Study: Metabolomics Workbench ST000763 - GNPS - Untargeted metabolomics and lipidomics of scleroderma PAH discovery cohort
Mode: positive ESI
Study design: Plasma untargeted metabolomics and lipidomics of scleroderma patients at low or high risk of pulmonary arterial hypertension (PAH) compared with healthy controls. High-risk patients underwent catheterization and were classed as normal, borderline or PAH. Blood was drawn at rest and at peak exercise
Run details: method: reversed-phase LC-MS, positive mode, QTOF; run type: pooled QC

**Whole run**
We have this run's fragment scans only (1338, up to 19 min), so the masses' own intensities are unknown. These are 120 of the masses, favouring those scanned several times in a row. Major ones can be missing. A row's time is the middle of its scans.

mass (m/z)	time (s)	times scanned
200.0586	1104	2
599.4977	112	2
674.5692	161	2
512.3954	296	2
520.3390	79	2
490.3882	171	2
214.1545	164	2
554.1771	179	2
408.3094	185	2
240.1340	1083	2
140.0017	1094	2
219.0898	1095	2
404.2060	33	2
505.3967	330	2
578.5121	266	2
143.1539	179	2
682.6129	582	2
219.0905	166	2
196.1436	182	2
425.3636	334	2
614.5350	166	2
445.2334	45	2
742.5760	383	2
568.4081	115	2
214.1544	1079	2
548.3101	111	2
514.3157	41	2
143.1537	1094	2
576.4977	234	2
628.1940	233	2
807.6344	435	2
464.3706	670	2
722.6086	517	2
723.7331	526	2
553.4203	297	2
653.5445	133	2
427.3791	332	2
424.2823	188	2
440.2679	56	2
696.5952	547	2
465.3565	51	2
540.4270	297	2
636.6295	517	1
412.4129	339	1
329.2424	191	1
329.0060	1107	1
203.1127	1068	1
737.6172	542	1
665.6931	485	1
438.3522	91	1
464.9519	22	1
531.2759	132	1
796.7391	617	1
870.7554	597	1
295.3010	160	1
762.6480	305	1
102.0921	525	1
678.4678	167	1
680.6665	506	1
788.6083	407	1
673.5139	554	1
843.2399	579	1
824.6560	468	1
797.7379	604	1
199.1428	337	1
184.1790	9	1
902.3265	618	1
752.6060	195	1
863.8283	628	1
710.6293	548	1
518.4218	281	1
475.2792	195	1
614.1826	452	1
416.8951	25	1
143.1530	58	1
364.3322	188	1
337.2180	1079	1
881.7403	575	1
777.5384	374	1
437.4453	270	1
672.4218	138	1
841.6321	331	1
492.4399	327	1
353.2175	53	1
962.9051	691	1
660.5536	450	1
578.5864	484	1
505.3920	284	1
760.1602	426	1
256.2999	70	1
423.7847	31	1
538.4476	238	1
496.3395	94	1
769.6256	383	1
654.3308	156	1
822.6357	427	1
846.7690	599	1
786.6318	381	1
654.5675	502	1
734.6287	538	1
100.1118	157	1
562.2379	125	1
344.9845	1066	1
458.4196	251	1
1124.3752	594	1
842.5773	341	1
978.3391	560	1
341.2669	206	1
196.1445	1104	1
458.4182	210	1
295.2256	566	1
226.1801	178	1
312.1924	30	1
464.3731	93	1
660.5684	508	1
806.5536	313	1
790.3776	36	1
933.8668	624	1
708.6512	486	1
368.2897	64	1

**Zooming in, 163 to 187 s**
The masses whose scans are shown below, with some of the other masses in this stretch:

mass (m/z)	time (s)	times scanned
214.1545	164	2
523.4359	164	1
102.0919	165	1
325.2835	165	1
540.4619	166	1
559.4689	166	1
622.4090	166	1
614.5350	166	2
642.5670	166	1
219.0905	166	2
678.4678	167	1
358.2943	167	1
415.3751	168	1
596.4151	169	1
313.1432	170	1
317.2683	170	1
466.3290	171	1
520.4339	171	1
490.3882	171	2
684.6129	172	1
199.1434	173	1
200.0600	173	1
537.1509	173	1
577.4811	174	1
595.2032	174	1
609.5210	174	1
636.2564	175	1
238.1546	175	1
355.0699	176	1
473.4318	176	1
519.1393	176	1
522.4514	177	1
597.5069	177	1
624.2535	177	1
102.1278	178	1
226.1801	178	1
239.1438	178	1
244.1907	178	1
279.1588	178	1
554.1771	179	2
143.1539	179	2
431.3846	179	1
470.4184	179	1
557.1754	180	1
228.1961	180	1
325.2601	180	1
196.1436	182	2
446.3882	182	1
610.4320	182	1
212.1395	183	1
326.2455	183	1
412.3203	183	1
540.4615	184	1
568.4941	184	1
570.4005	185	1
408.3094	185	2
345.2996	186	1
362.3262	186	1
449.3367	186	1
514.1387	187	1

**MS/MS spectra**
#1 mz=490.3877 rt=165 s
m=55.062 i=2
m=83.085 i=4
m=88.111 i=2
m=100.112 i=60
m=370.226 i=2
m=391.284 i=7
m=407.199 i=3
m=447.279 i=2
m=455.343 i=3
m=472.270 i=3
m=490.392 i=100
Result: Assigned ions: 391.284 C24H39O4+, 100.112 C6H14N+. Likely formula C30H51NO4 ([M+H]+, ion C30H52NO4+).

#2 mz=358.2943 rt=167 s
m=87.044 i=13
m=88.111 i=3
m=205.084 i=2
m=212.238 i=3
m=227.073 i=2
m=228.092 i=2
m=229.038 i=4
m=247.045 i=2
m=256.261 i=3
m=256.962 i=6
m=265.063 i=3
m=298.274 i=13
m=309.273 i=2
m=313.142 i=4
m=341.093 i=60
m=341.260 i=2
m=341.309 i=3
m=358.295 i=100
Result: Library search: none. No formula scored well. Losses from the precursor: C2H4O2 to 298.274. Fragments with one fitting formula: 87.044 C4H7O2+.

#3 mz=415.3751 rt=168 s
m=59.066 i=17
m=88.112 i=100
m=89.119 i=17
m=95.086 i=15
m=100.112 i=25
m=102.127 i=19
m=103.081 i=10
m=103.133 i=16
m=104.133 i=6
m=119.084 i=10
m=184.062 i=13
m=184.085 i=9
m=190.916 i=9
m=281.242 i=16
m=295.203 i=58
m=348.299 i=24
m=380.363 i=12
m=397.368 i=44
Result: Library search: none. No formula scored well. Fragments with one fitting formula: 102.127 C6H16N+, 100.112 C6H14N+, 95.086 C7H11+, 88.112 C5H14N+.

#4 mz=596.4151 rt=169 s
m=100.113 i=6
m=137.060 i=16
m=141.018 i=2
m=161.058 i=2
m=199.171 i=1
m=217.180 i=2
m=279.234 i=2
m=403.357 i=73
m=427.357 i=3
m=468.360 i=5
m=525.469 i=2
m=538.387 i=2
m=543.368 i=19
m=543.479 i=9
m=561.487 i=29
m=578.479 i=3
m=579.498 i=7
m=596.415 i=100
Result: Fragment formulas: 543.368 C33H51O6+, 403.357 C27H47O2+, 137.060 C8H9O2+. Likely formula C33H54O8 ([M+NH4]+, ion C33H58NO8+).

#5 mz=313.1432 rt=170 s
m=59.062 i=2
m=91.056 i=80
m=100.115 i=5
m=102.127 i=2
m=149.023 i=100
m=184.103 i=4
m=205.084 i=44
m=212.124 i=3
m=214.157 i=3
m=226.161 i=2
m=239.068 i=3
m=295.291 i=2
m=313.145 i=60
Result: The ion is C19H21O4+. A better scan would help confirm this.

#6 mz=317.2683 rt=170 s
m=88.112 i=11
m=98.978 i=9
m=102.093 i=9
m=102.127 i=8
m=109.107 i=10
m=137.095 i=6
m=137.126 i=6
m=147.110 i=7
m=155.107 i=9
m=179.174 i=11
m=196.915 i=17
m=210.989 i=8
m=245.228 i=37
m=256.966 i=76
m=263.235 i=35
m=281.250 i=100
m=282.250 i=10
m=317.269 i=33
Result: The ion is C18H37O4+. A better scan would help confirm this.

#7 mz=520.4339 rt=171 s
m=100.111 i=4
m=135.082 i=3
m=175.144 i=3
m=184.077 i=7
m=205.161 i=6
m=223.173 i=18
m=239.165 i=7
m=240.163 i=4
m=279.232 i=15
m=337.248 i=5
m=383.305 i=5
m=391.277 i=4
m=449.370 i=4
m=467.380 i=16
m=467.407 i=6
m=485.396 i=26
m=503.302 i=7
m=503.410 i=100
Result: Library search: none. No formula scored well. Losses from the precursor: NH3 to 503.410, H2O + NH3 to 485.396.

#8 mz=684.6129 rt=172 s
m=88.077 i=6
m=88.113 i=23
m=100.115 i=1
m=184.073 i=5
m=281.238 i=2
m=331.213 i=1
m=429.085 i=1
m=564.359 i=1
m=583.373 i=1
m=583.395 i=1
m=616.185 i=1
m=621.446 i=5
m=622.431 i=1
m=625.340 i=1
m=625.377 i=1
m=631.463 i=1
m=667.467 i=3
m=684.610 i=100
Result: Best ion formula, uncertain: C41H82NO6+. A better scan would help confirm this.

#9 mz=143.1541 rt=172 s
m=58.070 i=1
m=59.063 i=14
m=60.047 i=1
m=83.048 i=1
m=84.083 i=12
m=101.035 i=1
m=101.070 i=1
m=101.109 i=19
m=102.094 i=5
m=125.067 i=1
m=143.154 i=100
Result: Best ion formula, uncertain: C8H19N2+. This ion alone may not settle the call.

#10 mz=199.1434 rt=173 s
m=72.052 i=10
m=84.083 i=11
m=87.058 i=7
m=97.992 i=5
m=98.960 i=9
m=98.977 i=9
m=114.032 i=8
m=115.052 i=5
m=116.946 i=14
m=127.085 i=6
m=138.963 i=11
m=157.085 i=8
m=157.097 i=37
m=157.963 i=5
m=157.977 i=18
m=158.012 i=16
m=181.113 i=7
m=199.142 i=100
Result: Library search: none. No formula scored well. Losses from the precursor: C3H6 to 157.097.

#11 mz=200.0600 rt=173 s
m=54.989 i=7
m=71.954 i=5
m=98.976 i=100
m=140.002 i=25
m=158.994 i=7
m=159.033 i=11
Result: Likely calcium adduct ion: CaC7H14NO3+.

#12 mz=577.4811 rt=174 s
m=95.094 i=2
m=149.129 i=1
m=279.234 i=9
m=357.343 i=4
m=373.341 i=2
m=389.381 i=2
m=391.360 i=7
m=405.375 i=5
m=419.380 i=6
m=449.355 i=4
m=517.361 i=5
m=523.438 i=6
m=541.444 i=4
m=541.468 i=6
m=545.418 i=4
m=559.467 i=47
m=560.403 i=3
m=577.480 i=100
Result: Best ion formula, uncertain: C36H65O5+. A better scan would help confirm this.

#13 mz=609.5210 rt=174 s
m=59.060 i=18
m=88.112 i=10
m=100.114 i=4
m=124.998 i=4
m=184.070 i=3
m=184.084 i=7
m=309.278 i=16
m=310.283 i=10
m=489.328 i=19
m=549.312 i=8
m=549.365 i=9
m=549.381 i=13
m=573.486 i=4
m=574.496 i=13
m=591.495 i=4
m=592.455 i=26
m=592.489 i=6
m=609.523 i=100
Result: Best ion formula, uncertain: C36H69N2O5+. A better scan would help confirm this.

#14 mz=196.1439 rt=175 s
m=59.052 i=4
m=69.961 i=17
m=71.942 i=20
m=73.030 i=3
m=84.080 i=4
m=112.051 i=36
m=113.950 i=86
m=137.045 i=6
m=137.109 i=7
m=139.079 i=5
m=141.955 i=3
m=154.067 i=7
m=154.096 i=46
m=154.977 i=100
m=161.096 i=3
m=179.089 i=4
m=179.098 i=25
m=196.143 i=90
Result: Best ion formula, uncertain: C10H18N3O+. This ion alone may not settle the call. Some main peaks are unassigned, so the spectrum may be mixed.

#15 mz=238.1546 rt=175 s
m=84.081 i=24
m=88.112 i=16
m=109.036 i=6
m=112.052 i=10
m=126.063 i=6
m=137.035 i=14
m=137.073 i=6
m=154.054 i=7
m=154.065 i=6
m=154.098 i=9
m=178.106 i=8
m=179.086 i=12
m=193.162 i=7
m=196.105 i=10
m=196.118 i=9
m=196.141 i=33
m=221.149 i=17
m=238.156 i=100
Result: Best ion formula, uncertain: C12H20N3O2+. A better scan would help confirm this.

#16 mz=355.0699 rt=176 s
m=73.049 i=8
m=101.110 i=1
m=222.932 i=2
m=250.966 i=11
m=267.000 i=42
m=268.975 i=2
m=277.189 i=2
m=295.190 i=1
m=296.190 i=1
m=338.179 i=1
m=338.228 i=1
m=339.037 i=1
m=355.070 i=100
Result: Likely siloxane background ion.

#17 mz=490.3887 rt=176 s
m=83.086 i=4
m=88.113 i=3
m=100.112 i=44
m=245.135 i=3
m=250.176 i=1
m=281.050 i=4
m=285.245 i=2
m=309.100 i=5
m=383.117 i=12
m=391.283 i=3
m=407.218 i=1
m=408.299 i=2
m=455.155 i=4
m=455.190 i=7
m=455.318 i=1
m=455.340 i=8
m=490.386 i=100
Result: Best ion formula, uncertain: C30H52NO4+. A better scan would help confirm this.

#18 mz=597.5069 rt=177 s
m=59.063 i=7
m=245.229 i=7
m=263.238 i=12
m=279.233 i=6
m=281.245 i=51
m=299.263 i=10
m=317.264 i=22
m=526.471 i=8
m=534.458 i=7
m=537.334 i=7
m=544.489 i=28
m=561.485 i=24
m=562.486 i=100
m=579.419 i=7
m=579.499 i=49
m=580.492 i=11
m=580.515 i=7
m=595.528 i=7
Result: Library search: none. No formula scored well. Losses from the precursor: H2O to 579.499, 2 H2O to 561.485.

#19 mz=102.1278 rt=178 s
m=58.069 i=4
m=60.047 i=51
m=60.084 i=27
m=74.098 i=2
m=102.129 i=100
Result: Best ion formula, uncertain: C6H16N+.

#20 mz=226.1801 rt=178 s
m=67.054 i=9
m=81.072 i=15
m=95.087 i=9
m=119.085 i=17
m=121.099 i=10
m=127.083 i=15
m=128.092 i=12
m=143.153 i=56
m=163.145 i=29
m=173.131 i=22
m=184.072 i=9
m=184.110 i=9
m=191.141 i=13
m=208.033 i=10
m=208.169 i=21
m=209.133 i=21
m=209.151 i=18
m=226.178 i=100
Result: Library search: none. No formula scored well. Losses from the precursor: H2O to 208.169. Fragments with one fitting formula: 67.054 C5H7+.

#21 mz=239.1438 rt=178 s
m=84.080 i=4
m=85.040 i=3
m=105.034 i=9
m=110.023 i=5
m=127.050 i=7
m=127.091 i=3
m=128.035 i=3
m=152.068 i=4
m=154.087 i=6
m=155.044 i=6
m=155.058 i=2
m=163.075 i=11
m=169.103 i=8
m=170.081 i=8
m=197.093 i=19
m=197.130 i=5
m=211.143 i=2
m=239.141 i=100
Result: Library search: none. No formula scored well.

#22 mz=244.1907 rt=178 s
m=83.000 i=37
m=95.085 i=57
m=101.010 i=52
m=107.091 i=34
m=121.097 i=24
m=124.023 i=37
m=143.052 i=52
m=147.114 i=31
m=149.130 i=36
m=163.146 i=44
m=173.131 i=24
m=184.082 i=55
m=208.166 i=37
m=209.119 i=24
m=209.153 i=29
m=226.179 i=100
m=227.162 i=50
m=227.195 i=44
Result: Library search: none. No formula scored well. Losses from the precursor: H2O + NH3 to 209.153.

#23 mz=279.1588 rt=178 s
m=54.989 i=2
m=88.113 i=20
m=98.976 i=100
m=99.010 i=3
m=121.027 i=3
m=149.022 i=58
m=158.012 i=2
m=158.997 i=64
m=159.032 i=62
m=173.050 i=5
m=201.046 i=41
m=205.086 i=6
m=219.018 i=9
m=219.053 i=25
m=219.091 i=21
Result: Likely calcium adduct ion: CaC10H27N2O4+.

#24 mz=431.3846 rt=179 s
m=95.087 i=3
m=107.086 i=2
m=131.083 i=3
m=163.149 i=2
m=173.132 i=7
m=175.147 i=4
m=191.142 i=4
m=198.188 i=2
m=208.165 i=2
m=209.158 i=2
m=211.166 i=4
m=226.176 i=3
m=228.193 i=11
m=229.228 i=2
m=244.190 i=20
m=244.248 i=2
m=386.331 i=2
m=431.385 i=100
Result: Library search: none. No formula scored well. Fragments with one fitting formula: 173.132 C13H17+, 163.149 C12H19+, 107.086 C8H11+.

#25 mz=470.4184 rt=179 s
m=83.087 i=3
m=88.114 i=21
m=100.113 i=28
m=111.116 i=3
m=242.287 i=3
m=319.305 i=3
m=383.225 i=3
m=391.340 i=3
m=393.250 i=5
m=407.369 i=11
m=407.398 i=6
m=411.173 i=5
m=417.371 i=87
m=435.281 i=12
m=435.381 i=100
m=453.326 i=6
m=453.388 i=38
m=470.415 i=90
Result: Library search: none. No formula scored well. Losses from the precursor: H2O + NH3 to 435.381. Fragments with one fitting formula: 100.113 C6H14N+.

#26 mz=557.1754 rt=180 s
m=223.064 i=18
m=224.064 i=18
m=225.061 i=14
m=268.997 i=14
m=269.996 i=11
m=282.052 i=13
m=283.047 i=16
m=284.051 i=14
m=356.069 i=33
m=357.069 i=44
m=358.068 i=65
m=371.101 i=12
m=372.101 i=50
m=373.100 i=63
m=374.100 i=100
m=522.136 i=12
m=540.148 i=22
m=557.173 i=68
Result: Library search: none. No formula scored well. Losses from the precursor: NH3 to 540.148.

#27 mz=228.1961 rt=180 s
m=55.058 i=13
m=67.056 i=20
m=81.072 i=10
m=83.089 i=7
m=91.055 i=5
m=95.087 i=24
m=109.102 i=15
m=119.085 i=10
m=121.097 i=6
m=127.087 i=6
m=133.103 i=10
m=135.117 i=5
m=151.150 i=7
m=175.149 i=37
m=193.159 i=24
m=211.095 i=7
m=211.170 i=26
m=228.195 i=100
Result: Assigned ions: 211.170 C13H23O2+, 193.159 C13H21O+, 175.149 C13H19+. The ion is C13H26NO2+. Class: Fatty Acyls.

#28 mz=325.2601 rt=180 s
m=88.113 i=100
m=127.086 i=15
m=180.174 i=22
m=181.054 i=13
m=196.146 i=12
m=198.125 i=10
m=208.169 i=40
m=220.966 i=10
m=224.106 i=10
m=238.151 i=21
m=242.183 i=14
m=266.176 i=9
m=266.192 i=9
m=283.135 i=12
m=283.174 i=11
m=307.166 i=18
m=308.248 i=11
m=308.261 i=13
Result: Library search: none. No formula scored well. Fragments with one fitting formula: 88.113 C5H14N+.

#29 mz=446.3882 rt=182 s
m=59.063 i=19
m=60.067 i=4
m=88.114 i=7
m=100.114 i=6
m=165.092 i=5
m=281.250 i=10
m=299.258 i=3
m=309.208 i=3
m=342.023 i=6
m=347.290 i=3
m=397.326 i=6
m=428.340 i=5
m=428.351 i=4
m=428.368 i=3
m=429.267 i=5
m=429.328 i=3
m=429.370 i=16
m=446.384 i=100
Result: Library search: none. No formula scored well.

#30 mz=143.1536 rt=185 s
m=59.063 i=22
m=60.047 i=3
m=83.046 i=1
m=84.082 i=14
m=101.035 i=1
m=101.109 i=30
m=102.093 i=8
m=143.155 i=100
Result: Best ion formula, uncertain: C8H19N2+. The call may need more than this one scan.

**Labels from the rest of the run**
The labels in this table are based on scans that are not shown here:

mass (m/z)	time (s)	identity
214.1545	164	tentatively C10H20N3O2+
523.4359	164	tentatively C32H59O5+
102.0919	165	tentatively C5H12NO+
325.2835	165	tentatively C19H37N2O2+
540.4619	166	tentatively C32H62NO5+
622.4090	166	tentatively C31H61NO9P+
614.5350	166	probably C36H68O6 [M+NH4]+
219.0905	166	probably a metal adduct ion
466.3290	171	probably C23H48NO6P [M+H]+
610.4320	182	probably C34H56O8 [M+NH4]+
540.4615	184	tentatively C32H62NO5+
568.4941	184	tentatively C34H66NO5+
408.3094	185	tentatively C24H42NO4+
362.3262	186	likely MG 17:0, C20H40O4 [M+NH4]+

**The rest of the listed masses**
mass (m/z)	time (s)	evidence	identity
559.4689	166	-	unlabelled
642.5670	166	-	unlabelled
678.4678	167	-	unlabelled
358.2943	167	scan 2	unlabelled
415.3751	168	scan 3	unlabelled
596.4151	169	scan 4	probably C33H54O8 [M+NH4]+
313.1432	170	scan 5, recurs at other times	probably C19H21O4+ (perhaps background, or a peak's tail)
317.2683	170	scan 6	probably C18H37O4+
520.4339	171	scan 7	unlabelled
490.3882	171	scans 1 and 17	probably C30H51NO4 [M+H]+
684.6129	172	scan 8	tentatively C41H82NO6+
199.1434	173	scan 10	unlabelled
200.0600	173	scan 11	probably a calcium adduct ion
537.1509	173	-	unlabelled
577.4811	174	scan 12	tentatively C36H65O5+
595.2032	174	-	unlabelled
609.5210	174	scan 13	tentatively C36H69N2O5+
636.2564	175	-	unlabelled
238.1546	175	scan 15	tentatively C12H20N3O2+
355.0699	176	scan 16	probably a siloxane background ion
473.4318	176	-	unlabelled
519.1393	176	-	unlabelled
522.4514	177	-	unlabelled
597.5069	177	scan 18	unlabelled
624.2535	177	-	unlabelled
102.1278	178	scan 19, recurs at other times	tentatively C6H16N+ (perhaps background, or a peak's tail)
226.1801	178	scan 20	unlabelled
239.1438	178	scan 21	unlabelled
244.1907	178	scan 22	unlabelled
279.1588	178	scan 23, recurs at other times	probably a calcium adduct ion (perhaps background, or a peak's tail)
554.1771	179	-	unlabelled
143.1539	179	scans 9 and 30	tentatively C8H19N2+
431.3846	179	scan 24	unlabelled
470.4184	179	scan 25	unlabelled
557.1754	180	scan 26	unlabelled
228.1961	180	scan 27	C13H26NO2+
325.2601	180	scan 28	unlabelled
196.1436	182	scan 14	tentatively C10H18N3O+ (the spectrum may be mixed)
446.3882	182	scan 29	unlabelled
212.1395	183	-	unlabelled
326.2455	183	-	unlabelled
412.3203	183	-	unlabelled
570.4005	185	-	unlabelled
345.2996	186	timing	probably [M+H]+ of the molecule that gives 362.3262 (likely MG 17:0)
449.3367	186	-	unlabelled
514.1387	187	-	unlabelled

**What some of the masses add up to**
- At 186 s, 2 masses probably come from one molecule, likely MG 17:0 (C20H40O4): 362.3262 [M+NH4]+ and 345.2996 [M+H]+.